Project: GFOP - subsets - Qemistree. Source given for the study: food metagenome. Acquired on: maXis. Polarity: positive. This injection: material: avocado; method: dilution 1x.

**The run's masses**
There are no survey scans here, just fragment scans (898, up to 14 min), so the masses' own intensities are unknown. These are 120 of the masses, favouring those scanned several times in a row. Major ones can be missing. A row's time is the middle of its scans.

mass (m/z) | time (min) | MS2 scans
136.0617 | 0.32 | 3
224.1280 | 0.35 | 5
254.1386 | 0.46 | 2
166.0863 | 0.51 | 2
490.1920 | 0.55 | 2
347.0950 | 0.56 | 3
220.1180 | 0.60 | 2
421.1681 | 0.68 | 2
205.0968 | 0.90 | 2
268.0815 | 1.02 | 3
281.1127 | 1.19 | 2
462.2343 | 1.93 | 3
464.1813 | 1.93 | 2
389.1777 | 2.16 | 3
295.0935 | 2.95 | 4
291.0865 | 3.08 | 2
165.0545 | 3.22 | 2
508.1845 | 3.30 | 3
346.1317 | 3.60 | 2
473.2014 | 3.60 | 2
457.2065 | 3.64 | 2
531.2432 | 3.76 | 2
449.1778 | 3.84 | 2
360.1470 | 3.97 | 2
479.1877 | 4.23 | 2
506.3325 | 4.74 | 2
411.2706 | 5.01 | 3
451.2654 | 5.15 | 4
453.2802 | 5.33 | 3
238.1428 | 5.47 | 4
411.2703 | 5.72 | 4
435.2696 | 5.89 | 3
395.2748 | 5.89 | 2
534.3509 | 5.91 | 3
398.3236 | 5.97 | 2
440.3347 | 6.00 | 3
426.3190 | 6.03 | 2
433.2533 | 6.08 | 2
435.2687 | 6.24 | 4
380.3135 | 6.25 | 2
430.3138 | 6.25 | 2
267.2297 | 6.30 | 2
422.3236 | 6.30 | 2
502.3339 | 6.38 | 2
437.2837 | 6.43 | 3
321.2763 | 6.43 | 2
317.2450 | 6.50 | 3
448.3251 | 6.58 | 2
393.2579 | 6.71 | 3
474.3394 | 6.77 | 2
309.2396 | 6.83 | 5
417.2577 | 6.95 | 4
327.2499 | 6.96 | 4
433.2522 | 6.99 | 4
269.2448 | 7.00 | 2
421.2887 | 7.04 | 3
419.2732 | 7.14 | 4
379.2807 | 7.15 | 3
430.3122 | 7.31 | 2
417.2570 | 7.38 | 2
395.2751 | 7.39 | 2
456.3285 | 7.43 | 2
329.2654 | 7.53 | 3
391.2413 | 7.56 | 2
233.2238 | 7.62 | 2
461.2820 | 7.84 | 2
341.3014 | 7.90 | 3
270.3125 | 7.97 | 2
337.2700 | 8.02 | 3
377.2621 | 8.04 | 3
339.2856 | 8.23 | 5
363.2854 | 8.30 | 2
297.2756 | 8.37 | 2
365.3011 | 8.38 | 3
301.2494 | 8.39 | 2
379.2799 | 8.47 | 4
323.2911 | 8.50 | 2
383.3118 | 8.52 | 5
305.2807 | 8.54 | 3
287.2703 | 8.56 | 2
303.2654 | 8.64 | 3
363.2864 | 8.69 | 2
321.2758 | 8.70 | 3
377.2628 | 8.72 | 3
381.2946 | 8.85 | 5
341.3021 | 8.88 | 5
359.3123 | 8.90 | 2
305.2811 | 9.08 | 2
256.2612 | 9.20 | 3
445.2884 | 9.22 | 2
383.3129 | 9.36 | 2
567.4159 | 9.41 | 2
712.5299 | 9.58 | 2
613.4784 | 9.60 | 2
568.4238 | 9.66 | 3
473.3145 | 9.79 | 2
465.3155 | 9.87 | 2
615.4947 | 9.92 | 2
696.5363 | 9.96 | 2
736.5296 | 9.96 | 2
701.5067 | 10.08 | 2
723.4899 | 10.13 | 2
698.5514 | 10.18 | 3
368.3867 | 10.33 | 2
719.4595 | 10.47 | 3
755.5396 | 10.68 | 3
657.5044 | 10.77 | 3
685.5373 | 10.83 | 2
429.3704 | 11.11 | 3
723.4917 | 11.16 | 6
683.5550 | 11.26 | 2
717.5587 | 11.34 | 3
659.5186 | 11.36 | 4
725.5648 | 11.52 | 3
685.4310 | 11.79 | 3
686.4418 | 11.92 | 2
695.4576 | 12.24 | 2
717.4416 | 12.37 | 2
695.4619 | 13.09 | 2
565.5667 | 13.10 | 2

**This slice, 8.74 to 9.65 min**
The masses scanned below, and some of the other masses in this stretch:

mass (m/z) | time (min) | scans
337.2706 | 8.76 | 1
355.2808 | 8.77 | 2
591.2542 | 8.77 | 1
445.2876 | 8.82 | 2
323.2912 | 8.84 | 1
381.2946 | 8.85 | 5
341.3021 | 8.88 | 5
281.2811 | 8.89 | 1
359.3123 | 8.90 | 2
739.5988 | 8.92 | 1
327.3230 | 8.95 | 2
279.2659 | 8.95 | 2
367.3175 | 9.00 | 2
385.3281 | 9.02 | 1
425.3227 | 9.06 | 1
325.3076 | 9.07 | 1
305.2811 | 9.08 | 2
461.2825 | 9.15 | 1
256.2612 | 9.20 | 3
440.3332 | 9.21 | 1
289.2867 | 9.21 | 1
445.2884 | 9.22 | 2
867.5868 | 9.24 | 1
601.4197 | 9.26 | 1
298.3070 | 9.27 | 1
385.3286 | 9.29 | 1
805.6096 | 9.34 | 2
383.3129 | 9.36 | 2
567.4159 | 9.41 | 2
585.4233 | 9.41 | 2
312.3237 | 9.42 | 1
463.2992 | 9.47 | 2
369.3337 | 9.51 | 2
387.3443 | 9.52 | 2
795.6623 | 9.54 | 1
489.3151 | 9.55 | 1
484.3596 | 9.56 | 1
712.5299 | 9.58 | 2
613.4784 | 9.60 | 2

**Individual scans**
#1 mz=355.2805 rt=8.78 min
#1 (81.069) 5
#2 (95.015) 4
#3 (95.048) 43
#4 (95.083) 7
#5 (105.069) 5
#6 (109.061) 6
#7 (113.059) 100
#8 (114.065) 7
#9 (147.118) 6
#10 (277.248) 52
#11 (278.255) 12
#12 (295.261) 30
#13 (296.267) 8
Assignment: Assigned product ions: 113.059 C6H9O2+, 95.048 C6H7O+. Likely formula C21H38O4 ([M+H]+, ion C21H39O4+).
Candidates for C21H38O4 [M+H]+, with the chance of each:
- Persenone B, CCCCCCCCCCCCCC=CC(=O)CC(O)COC(C)=O 0.38
- [(2R,3R,4R)-2-methyl-5-oxo-4-tetradecyloxolan-3-yl] acetate, CCCCCCCCCCCCCCC1C(=O)OC(C)C1OC(C)=O 0.04
- 7-(2-hydroxytetradecyl)-2,6-dioxabicyclo[3.3.1]nonan-3-one, CCCCCCCCCCCCC(O)CC1CC2CC(CC(=O)O2)O1 0.03
- none of these 0.55

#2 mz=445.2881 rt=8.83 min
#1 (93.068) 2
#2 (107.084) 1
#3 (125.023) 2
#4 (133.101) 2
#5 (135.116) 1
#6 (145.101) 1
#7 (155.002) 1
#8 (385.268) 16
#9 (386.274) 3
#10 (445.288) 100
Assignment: Likely formula C25H42O5 ([M+Na]+, ion C25H42NaO5+).

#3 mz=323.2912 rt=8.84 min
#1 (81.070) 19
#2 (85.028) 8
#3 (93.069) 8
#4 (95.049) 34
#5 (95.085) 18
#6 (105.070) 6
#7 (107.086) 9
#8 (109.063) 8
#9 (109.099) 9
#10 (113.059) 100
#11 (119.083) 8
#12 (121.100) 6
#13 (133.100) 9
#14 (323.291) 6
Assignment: Assigned product ions: 113.059 C6H9O2+, 95.049 C6H7O+. Ion formula C21H39O2+; adduct and structure open.

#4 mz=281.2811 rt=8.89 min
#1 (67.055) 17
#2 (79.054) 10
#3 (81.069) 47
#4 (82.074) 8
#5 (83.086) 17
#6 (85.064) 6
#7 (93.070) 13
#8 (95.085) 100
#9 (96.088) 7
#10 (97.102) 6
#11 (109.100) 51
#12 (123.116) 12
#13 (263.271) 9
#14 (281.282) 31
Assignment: Fragments: 109.100 C8H13+, 95.085 C7H11+, 81.069 C6H9+. Likely formula C19H36O ([M+H]+, ion C19H37O+).

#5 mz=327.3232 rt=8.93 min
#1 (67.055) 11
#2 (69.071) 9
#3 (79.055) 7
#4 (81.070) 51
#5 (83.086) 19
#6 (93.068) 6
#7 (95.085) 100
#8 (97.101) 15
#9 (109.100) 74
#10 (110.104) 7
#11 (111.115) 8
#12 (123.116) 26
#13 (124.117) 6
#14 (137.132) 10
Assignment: Fragment formulas: 109.100 C8H13+, 95.085 C7H11+, 81.070 C6H9+. Likely formula C21H42O2 ([M+H]+, ion C21H43O2+).
Candidates for C21H42O2 [M+H]+, with the chance of each:
- henicos-12-ene-1,2-diol, CCCCCCCCC=CCCCCCCCCCC(O)CO 0.07
- 10-hydroxyhenicosan-2-one, CCCCCCCCCCCC(O)CCCCCCCC(C)=O 0.03
- none of these 0.90

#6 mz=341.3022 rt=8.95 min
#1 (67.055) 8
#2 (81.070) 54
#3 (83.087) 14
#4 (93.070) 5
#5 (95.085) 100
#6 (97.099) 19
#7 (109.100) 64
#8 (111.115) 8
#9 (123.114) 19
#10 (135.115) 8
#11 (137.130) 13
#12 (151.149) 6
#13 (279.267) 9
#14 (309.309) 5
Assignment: Fragments: 279.267 C19H35O+, 137.130 C10H17+, 109.100 C8H13+, 95.085 C7H11+, 83.087 C6H11+, 81.070 C6H9+. Ion formula C21H41O3+; adduct and structure open.
Candidates for C21H40O3 [M+H]+, with the chance of each:
- (2-heptadec-8-enyl-1,3-dioxolan-4-yl)methanol, CCCCCCCCC=CCCCCCCCC1OCC(CO)O1 0.14
- none of these 0.86

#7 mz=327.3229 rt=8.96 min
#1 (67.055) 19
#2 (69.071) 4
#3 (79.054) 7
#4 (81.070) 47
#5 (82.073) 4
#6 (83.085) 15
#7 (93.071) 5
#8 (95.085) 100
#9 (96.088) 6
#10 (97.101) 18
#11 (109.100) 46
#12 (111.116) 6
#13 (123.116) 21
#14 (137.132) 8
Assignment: Fragment formulas: 109.100 C8H13+, 95.085 C7H11+, 81.070 C6H9+. Likely formula C21H42O2 ([M+H]+, ion C21H43O2+).
Candidates for C21H42O2 [M+H]+, with the chance of each:
- henicos-12-ene-1,2-diol, CCCCCCCCC=CCCCCCCCCCC(O)CO 0.07
- 10-hydroxyhenicosan-2-one, CCCCCCCCCCCC(O)CCCCCCCC(C)=O 0.03
- none of these 0.90

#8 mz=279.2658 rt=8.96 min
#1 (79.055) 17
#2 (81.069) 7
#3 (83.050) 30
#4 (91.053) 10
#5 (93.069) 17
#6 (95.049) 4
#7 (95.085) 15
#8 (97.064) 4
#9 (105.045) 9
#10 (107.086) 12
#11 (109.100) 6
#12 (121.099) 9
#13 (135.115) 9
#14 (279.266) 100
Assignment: Fragments: 93.069 C7H9+, 83.050 C5H7O+, 79.055 C6H7+. Ion formula C19H35O+; adduct and structure open.

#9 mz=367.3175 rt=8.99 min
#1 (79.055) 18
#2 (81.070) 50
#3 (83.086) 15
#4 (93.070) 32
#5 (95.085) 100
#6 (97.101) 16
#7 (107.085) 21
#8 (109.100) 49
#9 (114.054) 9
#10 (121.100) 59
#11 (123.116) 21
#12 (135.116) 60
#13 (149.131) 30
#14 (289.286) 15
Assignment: Fragment formulas: 135.116 C10H15+, 121.100 C9H13+, 95.085 C7H11+. Ion formula C23H43O3+; adduct and structure open.

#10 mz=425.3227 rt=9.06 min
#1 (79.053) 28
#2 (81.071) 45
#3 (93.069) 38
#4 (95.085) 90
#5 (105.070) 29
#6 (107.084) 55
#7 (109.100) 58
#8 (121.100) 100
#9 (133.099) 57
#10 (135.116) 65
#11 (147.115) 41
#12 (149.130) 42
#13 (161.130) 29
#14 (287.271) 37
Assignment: Fragment formulas: 135.116 C10H15+, 133.099 C10H13+, 121.100 C9H13+, 109.100 C8H13+, 107.084 C8H11+, 95.085 C7H11+. Likely formula C25H44O5 ([M+H]+, ion C25H45O5+).

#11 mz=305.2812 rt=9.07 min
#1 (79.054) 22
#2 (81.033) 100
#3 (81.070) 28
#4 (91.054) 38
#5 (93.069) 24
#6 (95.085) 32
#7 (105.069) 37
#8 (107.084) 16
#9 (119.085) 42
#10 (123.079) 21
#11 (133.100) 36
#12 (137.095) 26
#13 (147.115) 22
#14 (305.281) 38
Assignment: Peaks explained: 119.085 C9H11+, 81.033 C5H5O+. Ion formula C21H37O+; adduct and structure open.

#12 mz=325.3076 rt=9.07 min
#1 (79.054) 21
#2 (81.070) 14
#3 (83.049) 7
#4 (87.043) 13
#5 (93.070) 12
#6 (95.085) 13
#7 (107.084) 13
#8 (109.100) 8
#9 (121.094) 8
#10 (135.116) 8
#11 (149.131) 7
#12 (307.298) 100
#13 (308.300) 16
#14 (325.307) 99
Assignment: Fragments: 307.298 C21H39O+, 107.084 C8H11+, 95.085 C7H11+, 87.043 C4H7O2+, 81.070 C6H9+, 79.054 C6H7+. Level 4: C21H40O2 | [M+H]+.

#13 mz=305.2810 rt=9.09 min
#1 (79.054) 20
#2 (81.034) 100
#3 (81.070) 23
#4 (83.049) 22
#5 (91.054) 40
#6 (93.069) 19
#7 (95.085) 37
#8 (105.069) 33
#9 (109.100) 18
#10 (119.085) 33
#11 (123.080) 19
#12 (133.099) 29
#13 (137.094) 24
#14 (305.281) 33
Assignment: Ion formula C21H37O+; adduct and structure open.

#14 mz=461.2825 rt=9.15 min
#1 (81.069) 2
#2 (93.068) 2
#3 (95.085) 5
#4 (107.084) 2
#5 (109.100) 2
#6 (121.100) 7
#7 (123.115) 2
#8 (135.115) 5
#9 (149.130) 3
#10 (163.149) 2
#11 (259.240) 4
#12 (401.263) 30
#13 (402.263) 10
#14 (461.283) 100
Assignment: Likely formula C25H42O6 ([M+Na]+, ion C25H42NaO6+). Likely class: Prenol lipids.

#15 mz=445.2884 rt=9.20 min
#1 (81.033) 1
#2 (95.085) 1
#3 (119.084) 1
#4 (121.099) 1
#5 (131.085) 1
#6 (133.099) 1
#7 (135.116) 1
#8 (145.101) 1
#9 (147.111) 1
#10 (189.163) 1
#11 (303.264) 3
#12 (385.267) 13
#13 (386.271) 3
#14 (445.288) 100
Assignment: Fragments: 385.267 C23H38NaO3+, 303.264 C19H36NaO+, 145.101 C11H13+, 131.085 C10H11+, 95.085 C7H11+, 81.033 C5H5O+. Likely formula C25H42O5 ([M+Na]+, ion C25H42NaO5+).

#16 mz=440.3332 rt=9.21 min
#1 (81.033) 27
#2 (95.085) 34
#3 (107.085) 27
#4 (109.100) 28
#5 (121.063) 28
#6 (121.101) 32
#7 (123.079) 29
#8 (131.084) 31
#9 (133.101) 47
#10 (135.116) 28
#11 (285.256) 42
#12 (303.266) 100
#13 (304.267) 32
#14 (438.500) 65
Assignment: Comes out with scan 15, and the two masses fit one molecule, C25H42O5, as [M+Na]+ there and [M+NH4]+ here. The ion is then C25H46NO5+.

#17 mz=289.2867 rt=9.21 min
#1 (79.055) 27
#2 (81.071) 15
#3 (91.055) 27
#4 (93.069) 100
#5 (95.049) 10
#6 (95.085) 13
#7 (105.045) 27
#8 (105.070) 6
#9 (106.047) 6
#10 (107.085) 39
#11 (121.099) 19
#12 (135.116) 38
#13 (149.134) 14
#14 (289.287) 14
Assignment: Peaks explained: 135.116 C10H15+, 107.085 C8H11+, 93.069 C7H9+, 91.055 C7H7+. Ion formula C21H37+; adduct and structure open.

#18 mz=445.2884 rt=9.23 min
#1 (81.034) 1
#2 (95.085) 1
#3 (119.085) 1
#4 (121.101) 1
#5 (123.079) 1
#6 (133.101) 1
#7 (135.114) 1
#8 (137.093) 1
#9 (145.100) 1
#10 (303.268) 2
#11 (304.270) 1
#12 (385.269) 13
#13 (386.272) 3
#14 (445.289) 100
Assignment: Assigned ions: 385.269 C23H38NaO3+, 137.093 C7H14NaO+, 119.085 C9H11+, 95.085 C7H11+. Likely formula C25H42O5 ([M+Na]+, ion C25H42NaO5+).

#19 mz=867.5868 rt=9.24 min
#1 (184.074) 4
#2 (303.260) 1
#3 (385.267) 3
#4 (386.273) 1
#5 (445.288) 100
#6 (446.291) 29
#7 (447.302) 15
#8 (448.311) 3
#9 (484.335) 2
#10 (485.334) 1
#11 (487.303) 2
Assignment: Comes out with scan 15, and the two masses fit one molecule, C25H42O5, as [M+Na]+ there and [2M+Na]+ here. The ion is then C50H84NaO10+.

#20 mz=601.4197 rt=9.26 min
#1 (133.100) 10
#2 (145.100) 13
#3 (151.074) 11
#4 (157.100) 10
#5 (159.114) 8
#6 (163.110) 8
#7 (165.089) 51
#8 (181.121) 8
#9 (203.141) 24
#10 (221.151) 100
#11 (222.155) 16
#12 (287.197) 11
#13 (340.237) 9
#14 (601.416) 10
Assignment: Fragments: 221.151 C14H21O2+, 165.089 C10H13O2+. Ion formula probably C40H57O4+.

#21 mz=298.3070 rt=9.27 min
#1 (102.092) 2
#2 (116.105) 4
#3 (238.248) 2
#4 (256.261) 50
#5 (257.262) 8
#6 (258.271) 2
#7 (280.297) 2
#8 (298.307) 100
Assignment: Mass differences fit C3H6 to 256.261. Assigned ions: 280.297 C19H38N+, 256.261 C16H34NO+, 116.105 C6H14NO+, 102.092 C5H12NO+. Likely formula C19H39NO ([M+H]+, ion C19H40NO+). Likely class: Fatty Acyls.
Candidates for C19H39NO [M+H]+, with the chance of each:
- Hexadecanoic acid propylamide, CCCCCCCCCCCCCCCC(=O)NCCC 0.15
- Palmitoylisopropylamide, CCCCCCCCCCCCCCCC(=O)NC(C)C 0.09
- none of these 0.76

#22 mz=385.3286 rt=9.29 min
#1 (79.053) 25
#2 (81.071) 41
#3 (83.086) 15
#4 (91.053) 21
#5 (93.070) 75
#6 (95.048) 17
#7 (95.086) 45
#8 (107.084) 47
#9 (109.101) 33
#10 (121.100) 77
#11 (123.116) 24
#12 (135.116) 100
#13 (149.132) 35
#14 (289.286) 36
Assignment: Fragments: 135.116 C10H15+, 121.100 C9H13+, 107.084 C8H11+, 93.070 C7H9+. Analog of Avocadene 2-acetate (C=CCCCCCCCCCCCC(O)CC(CO)OC(C)=O); mass difference +56.0626, +C4H8. Ion C23H45O4+, neutral C23H44O4. Most simply C4H8 more (longer chain), position undetermined. Treat the relationship as a lead only.

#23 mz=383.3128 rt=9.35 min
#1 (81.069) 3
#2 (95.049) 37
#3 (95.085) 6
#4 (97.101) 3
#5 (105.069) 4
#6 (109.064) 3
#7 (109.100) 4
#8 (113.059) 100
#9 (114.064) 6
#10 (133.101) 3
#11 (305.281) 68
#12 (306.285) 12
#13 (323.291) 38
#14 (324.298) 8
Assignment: Mass differences fit C2H4O2 to 323.291. Assigned ions: 323.291 C21H39O2+, 305.281 C21H37O+, 113.059 C6H9O2+, 95.049 C6H7O+. Likely formula C23H42O4 ([M+H]+, ion C23H43O4+).
Candidates for C23H42O4 [M+H]+, with the chance of each:
- [(E)-2-hydroxy-4-oxohenicos-5-enyl] acetate, CCCCCCCCCCCCCCCC=CC(=O)CC(O)COC(C)=O 0.31
- [(2R,3R,4R)-4-hexadecyl-2-methyl-5-oxooxolan-3-yl] acetate, CCCCCCCCCCCCCCCCC1C(=O)OC(C)C1OC(C)=O 0.04
- Plakevulin A, CCCCCCCCCCCCCCCCC1(O)C=CC(O)C1C(=O)OC 0.04
- none of these 0.61

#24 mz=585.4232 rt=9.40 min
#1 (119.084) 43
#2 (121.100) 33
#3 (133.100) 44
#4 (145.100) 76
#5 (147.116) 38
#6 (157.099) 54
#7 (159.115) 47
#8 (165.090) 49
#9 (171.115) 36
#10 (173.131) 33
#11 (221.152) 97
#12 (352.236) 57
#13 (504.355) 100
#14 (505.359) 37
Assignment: Ion formula probably C40H57O3+.
Candidates for C40H56O3 [M+H]+, with the chance of each:
- Antheraxanthin, CC(C=CC=C(C)C=CC1=C(C)CC(O)CC1(C)C)=CC=CC=C(C)C=CC=C(C)C=CC12OC1(C)CC(O)CC2(C)C 0.14
- capsanthin, CC(C=CC=C(C)C=CC(=O)C1(C)CC(O)CC1(C)C)=CC=CC=C(C)C=CC=C(C)C=CC1=C(C)CC(O)CC1(C)C 0.08
- Flavoxanthin, CC(C=CC=C(C)C=CC1C(C)=CC(O)CC1(C)C)=CC=CC=C(C)C=CC=C(C)C1C=C2C(C)(C)CC(O)CC2(C)O1 0.04
- none of these 0.74

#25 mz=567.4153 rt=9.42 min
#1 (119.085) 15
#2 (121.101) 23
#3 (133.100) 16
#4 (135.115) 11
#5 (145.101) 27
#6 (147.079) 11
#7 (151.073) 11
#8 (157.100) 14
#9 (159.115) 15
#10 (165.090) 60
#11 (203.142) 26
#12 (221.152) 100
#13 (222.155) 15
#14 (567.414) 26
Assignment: Assigned product ions: 221.152 C14H21O2+, 165.090 C10H13O2+, 145.101 C11H13+. Likely formula C40H54O2 ([M+H]+, ion C40H55O2+). Likely class: Prenol lipids.
Candidates for C40H54O2 [M+H]+, with the chance of each:
- Diatoxanthin, CC(C#CC1=C(C)CC(O)CC1(C)C)=CC=CC(C)=CC=CC=C(C)C=CC=C(C)C=CC1=C(C)CC(O)CC1(C)C 0.07
- CC(C#CC1=C(C)CCCC1(C)C)=CC=CC(C)=CC=CC=C(C)C=CC=C(C)C=CC12OC(CC1(C)C)CC2(C)O (in silico) 0.03
- none of these 0.90

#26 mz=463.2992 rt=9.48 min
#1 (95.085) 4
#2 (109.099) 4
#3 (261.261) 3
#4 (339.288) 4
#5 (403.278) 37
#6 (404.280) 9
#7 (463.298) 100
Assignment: Mass differences fit C2H4O2 to 403.278. Ion formula probably C25H44NaO6+.

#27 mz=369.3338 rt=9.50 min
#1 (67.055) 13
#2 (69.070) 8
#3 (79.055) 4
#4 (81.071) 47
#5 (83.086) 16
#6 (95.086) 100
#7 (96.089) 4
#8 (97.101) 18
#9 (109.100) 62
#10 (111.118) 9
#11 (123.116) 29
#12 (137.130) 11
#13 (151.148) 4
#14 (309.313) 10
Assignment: Assigned ions: 109.100 C8H13+, 95.086 C7H11+. Likely formula C23H44O3 ([M+H]+, ion C23H45O3+).

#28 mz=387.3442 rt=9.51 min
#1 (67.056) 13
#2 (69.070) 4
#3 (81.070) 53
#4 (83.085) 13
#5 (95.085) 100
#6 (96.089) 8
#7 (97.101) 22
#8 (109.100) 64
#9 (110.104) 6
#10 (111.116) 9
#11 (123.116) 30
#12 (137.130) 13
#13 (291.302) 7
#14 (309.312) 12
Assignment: Fragment formulas: 123.116 C9H15+, 109.100 C8H13+, 95.085 C7H11+, 81.070 C6H9+. Likely formula C23H46O4 ([M+H]+, ion C23H47O4+). Likely class: Fatty Acyls.
Candidates for C23H46O4 [M+H]+, with the chance of each:
- CCCCCCCCCCCCCCCCCC(O)CC(O)COC(C)=O (in silico) 0.11
- none of these 0.89

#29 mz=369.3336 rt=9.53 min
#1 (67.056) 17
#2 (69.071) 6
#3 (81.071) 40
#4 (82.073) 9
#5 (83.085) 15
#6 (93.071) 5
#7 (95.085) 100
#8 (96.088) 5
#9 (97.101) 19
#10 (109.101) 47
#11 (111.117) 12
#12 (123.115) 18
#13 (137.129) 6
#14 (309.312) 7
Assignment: Elutes with scan 28, and the two masses fit one molecule, C23H46O4, as [M+H]+ there and [M+H-H2O]+ here. That would make the ion C23H45O3+.

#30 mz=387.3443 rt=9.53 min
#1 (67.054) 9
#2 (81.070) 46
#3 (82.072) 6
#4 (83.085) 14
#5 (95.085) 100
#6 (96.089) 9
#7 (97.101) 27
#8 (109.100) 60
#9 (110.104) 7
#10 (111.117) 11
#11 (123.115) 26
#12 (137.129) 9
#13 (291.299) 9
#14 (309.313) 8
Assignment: Fragment formulas: 109.100 C8H13+, 95.085 C7H11+. Likely formula C23H46O4 ([M+H]+, ion C23H47O4+). Likely class: Fatty Acyls.
Candidates for C23H46O4 [M+H]+, with the chance of each:
- CCCCCCCCCCCCCCCCCC(O)CC(O)COC(C)=O (in silico) 0.11
- none of these 0.89

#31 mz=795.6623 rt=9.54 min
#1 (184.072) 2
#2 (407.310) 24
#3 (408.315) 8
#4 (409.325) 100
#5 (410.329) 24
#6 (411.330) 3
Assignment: Appears at about the same time as scan 28, and together they fit one molecule, C23H46O4, as [M+H]+ there and [2M+Na]+ here. The ion is then C46H92NaO8+.

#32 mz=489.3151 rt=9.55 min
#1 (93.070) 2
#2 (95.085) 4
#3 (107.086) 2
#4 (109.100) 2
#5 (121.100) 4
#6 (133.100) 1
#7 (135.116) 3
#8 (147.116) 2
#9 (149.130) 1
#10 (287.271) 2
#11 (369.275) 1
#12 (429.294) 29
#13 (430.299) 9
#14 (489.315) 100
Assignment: Likely formula C27H46O6 ([M+Na]+, ion C27H46NaO6+). Another ion of the same compound would help confirm this.

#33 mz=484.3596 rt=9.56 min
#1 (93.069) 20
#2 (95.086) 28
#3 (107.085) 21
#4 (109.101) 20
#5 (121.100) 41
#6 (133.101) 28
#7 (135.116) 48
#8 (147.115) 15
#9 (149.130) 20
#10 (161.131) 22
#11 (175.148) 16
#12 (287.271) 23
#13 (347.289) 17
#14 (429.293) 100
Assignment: Comes out with scan 32, and together they fit one molecule, C27H46O6, as [M+Na]+ there and [M+NH4]+ here. That would make the ion C27H50NO6+.
Candidates for C27H46O6 [M+NH4]+, with the chance of each:
- CCCCCC=CCC=CCCCCCCCC(CC(COC(C)=O)OC(C)=O)OC(C)=O (in silico) 0.06
- CC(=O)OCCC(CCCC1(C)C(C)CCC2(C)C(COC(C)=O)CCCC12)COC(C)=O (in silico) 0.03
- none of these 0.91

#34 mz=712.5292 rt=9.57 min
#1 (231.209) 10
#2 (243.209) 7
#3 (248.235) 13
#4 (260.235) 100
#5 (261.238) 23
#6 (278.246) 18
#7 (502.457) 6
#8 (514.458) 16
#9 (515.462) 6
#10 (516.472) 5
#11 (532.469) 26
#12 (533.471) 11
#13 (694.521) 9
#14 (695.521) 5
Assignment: Mass differences fit C6H12O6 to 532.469. A weak lead: HexCer 34:3;O3, C40H73NO9, [M+H]+. This scan alone may not settle the call.

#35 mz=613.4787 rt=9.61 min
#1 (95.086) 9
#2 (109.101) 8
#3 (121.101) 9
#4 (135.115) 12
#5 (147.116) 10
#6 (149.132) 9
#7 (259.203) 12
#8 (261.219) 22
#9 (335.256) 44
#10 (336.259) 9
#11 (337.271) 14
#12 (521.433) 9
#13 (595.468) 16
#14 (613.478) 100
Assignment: Fragment formulas: 595.468 C39H63O4+, 337.271 C21H37O3+, 335.256 C21H35O3+, 261.219 C18H29O+, 259.203 C18H27O+, 135.115 C10H15+. Likely formula C39H64O5 ([M+H]+, ion C39H65O5+). Likely class: Glycerolipids.

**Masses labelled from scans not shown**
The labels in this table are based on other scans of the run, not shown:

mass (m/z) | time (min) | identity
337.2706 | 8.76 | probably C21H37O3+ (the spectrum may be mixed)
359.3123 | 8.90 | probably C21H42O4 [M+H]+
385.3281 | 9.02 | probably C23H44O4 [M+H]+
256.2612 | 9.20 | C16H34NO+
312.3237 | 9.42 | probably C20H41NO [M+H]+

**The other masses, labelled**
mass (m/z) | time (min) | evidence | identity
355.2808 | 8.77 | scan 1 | probably C21H38O4 [M+H]+
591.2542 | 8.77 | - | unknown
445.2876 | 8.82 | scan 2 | probably C25H42O5 [M+Na]+
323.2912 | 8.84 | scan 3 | C21H39O2+
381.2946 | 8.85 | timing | probably [M+Na]+ of the molecule that gives 359.3123 (C21H42O4)
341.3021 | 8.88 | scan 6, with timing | probably [M+H-H2O]+ of the molecule that gives 359.3123 (C21H42O4)
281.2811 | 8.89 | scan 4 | probably C19H36O [M+H]+
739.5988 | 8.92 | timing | probably [2M+Na]+ of the molecule that gives 359.3123 (C21H42O4)
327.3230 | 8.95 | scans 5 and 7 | probably C21H42O2 [M+H]+
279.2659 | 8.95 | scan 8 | C19H35O+
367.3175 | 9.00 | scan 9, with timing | probably [M+H-H2O]+ of the molecule that gives 385.3281 (C23H44O4)
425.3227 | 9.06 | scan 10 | probably C25H44O5 [M+H]+
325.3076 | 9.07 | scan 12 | probably C21H40O2 [M+H]+
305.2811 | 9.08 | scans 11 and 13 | C21H37O+
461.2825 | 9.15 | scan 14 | probably C25H42O6 [M+Na]+
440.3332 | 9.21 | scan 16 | probably C25H42O5 [M+NH4]+
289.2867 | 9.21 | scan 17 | C21H37+
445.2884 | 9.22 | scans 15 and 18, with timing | probably [M+Na]+ of the molecule that gives 440.3332 (C25H42O5)
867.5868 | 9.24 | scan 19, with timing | probably [2M+Na]+ of the molecule that gives 440.3332 (C25H42O5)
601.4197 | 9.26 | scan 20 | tentatively C40H57O4+
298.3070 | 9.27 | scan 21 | probably C19H39NO [M+H]+
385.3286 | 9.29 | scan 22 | C23H45O4+
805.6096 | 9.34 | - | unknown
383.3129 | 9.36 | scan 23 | probably C23H42O4 [M+H]+
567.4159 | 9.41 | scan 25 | probably C40H54O2 [M+H]+
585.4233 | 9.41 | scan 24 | tentatively C40H57O3+
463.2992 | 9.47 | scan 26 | tentatively C25H44NaO6+
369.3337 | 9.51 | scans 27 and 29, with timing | probably [M+H-H2O]+ of the molecule that gives 387.3443 (C23H46O4)
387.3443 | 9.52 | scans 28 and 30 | probably C23H46O4 [M+H]+
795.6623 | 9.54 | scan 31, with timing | probably [2M+Na]+ of the molecule that gives 387.3443 (C23H46O4)
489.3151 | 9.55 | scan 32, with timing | probably [M+Na]+ of the molecule that gives 484.3596 (C27H46O6)
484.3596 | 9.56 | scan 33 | probably C27H46O6 [M+NH4]+
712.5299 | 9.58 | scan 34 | tentatively HexCer 34:3;O3, C40H73NO9 [M+H]+
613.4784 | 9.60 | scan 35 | probably C39H64O5 [M+H]+

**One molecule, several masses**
- At 8.90 min, 4 masses probably come from one molecule, C21H42O4: 359.3123 [M+H]+, 381.2946 [M+Na]+, 341.3021 [M+H-H2O]+ and 739.5988 [2M+Na]+.
- At 9.02 min, 2 masses probably come from one molecule, C23H44O4: 385.3281 [M+H]+ and 367.3175 [M+H-H2O]+.
- At 9.21 min, 3 masses probably come from one molecule, C25H42O5: 440.3332 [M+NH4]+, 445.2884 [M+Na]+ and 867.5868 [2M+Na]+.
- At 9.52 min, 3 masses probably come from one molecule, C23H46O4: 387.3443 [M+H]+, 369.3337 [M+H-H2O]+ and 795.6623 [2M+Na]+.
- At 9.56 min, 2 masses probably come from one molecule, C27H46O6: 484.3596 [M+NH4]+ and 489.3151 [M+Na]+.